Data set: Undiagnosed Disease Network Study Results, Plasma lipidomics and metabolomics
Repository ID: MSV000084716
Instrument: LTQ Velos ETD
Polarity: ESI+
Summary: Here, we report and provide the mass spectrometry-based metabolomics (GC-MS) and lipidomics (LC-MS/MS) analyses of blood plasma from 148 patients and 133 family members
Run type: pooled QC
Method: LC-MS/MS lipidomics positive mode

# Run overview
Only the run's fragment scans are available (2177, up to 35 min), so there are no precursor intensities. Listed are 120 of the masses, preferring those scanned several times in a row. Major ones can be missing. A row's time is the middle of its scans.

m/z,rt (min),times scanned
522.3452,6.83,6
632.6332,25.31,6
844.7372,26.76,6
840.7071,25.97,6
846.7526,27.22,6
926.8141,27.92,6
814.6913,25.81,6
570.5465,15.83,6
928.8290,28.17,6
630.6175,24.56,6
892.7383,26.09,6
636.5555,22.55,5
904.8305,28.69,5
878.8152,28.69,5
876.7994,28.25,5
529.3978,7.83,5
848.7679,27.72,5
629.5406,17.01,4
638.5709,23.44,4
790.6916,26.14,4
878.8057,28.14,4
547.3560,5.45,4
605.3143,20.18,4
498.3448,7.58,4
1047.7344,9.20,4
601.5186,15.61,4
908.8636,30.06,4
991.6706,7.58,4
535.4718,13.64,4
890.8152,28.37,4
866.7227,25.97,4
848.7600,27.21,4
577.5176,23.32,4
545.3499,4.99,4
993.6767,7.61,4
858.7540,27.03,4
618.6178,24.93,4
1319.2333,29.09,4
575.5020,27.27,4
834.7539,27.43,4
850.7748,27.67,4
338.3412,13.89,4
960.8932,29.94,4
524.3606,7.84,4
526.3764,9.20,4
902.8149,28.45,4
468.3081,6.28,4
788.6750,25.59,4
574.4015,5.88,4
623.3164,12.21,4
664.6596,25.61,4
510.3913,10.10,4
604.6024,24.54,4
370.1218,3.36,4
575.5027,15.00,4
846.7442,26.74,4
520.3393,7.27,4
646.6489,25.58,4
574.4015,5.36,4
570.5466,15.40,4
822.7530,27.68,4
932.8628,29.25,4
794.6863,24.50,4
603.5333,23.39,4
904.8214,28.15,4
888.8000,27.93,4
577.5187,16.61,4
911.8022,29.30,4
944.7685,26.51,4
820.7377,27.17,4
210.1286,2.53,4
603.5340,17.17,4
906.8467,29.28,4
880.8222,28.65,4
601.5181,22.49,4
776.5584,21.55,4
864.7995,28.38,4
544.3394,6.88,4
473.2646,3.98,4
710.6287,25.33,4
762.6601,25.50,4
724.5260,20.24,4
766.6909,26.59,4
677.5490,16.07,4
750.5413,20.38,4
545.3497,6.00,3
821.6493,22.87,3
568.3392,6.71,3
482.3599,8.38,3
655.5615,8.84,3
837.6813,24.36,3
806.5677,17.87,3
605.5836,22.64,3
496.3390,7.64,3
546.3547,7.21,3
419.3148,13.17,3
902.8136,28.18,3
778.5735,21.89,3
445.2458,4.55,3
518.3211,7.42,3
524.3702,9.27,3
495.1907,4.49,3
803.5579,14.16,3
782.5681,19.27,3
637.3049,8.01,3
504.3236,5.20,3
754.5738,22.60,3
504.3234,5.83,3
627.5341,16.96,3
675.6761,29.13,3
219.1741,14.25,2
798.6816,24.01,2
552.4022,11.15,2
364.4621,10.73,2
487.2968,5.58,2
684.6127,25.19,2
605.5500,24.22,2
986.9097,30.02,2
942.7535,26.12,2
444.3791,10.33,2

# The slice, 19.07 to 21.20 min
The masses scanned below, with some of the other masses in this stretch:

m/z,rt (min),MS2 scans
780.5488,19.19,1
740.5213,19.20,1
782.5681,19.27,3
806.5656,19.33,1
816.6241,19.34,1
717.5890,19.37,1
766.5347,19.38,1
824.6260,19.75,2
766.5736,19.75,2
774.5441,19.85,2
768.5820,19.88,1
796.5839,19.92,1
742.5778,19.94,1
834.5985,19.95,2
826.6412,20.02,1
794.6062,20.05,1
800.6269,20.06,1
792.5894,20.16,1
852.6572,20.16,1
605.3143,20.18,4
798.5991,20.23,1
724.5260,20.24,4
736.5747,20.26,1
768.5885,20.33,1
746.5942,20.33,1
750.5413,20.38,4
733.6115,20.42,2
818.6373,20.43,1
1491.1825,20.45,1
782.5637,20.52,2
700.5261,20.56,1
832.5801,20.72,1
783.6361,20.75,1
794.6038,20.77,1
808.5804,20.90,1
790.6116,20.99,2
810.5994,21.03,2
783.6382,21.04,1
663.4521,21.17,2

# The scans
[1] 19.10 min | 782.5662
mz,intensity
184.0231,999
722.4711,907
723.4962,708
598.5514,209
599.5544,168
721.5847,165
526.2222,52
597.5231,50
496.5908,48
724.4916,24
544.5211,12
Tentative composition C42H82NNaO8P+.

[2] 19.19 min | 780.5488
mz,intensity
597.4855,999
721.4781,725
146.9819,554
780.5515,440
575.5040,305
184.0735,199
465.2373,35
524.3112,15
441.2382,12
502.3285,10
Ion C42H80NNaO8P+, likely [M+Na]+ of C42H80NO8P; structure open. Estimated probability 0.96. Class: Glycerophospholipids.
Annotated peaks: 780.5515 C42H80NNaO8P+ (precursor); 721.4781 C39H71NaO8P+ (loss of C3H9N); 575.5040 C37H67O4+; 146.9819 C2H5NaO4P+

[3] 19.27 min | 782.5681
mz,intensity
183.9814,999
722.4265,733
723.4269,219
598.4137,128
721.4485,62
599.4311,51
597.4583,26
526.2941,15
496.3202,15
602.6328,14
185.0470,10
Tentative composition C44H81NO8P+. This scan alone may not settle the call. Much of the strong signal is not assigned to this ion.

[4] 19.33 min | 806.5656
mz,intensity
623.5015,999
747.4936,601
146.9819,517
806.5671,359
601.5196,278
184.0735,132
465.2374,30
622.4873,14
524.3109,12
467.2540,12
Probably PC 36:3, C44H82NO8P, as [M+Na]+. Estimated probability 0.84.
Annotated peaks: 806.5671 C44H82NNaO8P+ (precursor); 747.4936 C41H73NaO8P+ (loss of C3H9N); 601.5196 C39H69O4+; 146.9819 C2H5NaO4P+

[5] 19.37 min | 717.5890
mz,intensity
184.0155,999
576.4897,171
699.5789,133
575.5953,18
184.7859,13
Composition C40H82N2O6P+; not identified further. Estimated probability 0.93.
Annotated peaks: 699.5789 C40H80N2O5P+ (loss of H2O); 184.0155 C7H7NO3P+

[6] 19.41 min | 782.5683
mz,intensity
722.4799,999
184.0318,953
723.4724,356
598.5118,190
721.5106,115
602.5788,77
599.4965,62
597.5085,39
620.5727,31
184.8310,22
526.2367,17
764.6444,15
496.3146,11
Tentative composition C44H81NO8P+. Much of the strong signal is not assigned to this ion.

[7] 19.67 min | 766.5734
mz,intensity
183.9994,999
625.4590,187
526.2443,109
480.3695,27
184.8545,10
Tentative composition C44H81NO7P+.

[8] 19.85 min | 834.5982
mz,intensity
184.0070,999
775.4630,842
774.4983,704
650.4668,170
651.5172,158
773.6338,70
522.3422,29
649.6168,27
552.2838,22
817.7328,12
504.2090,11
Tentative composition C46H86NNaO8P+. This ion alone may not settle the call. Much of the strong signal is not assigned to this ion.

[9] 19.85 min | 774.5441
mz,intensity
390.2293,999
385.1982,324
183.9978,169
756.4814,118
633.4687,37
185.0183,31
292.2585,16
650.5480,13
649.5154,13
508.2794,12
Composition C45H77NO7P+; not identified further. This scan alone may not settle the call.

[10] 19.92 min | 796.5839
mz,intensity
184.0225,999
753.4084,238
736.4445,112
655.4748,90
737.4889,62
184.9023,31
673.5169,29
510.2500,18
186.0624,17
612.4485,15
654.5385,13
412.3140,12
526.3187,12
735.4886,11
Tentative composition C45H83NO8P+. This scan alone may not settle the call.

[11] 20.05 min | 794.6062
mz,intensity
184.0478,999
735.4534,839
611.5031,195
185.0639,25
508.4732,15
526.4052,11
Composition C46H85NO7P+; not identified further. This scan alone may not settle the call.

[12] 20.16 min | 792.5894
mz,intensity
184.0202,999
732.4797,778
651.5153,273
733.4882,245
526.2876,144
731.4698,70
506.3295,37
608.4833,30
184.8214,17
Tentative composition C46H83NO7P+. This scan alone may not settle the call. Much of the strong signal is not assigned to this ion.

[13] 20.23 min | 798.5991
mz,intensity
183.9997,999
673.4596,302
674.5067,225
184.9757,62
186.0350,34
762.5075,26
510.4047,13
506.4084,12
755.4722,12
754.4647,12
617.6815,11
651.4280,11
Tentative composition C45H85NO8P+.
Annotated peaks: 183.9997 C3H7NO6P+

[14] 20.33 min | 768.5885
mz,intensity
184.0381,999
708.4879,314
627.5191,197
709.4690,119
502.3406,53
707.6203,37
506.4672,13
Tentative composition C44H83NO7P+. This scan alone may not settle the call.

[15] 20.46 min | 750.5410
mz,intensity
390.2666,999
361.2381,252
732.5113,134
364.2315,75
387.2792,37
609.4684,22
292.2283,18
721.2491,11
Composition C43H77NO7P+; not identified further. This scan alone may not settle the call.

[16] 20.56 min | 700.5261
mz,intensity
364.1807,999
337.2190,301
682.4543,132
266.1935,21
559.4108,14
Probably PE 34:1, C39H76NO8P, as [M+H-H2O]+. This scan alone may not settle the call. Estimated probability 0.73.
Annotated peaks: 364.1807 C20H29O4P+•

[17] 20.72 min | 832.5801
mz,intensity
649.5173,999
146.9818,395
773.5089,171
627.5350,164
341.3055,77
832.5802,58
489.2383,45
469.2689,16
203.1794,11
A weak lead: PC 38:4, C46H84NO8P, [M+Na]+. Estimated probability 0.50.
Annotated peaks: 832.5802 C46H84NNaO8P+ (precursor); 773.5089 C43H75NaO8P+ (loss of C3H9N); 489.2383 C25H39NaO6P+; 341.3055 C21H41O3+; 146.9818 C2H5NaO4P+

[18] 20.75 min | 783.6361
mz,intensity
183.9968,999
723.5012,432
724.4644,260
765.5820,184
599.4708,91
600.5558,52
Tentative composition C45H88N2O6P+. This scan alone may not settle the call. Much of the strong signal is not assigned to this ion.

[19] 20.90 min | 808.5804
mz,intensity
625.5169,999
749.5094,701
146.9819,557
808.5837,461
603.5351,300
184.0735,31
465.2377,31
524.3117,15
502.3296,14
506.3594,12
Tentative composition C44H84NNaO8P+. Estimated probability 0.64. Class: Glycerophospholipids.
Annotated peaks: 808.5837 C44H84NNaO8P+ (precursor); 749.5094 C41H75NaO8P+ (loss of C3H9N); 146.9819 C2H5NaO4P+

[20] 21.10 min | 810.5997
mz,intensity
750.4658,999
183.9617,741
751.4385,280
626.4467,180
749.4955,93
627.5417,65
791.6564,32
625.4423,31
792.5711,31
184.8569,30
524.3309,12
Tentative composition C46H85NO8P+. Much of the strong signal is not assigned to this ion.

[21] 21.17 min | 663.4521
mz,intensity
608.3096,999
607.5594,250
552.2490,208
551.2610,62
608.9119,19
Composition C42H64O4P+; not identified further. This scan alone may not settle the call. Much of the strong signal is not assigned to this ion.

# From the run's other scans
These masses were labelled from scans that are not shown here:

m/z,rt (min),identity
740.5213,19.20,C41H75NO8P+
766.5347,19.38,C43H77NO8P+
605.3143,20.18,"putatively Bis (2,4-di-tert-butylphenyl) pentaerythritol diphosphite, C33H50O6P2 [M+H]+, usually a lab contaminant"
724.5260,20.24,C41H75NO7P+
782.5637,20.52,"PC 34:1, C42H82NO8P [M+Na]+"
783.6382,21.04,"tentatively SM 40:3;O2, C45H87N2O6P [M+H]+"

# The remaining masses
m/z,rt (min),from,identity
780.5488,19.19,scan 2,probably C42H80NO8P [M+Na]+
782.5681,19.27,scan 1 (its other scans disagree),tentatively C42H82NNaO8P+
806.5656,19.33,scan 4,"likely PC 36:3, C44H82NO8P [M+Na]+"
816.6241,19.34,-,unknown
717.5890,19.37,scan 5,C40H82N2O6P+
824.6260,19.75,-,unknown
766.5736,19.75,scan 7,tentatively C44H81NO7P+
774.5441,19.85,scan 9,probably C45H77NO7P+
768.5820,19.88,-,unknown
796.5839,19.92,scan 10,tentatively C45H83NO8P+
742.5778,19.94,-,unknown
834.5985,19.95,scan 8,tentatively C46H86NNaO8P+ (the spectrum may be mixed)
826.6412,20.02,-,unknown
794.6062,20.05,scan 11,probably C46H85NO7P+
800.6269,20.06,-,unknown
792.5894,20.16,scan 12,tentatively C46H83NO7P+ (the spectrum may be mixed)
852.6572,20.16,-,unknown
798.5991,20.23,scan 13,tentatively C45H85NO8P+
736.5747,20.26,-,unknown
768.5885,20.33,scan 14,tentatively C44H83NO7P+
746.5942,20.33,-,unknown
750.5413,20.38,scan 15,probably C43H77NO7P+
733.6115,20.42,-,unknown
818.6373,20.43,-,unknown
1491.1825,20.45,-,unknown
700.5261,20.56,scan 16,"likely PE 34:1, C39H76NO8P [M+H-H2O]+"
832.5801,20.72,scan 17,"tentatively PC 38:4, C46H84NO8P [M+Na]+"
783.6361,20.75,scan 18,tentatively C45H88N2O6P+ (the spectrum may be mixed)
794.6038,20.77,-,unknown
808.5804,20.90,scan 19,tentatively C44H84NNaO8P+
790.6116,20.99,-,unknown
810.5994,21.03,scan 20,tentatively C46H85NO8P+ (the spectrum may be mixed)
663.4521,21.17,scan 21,probably C42H64O4P+ (the spectrum may be mixed)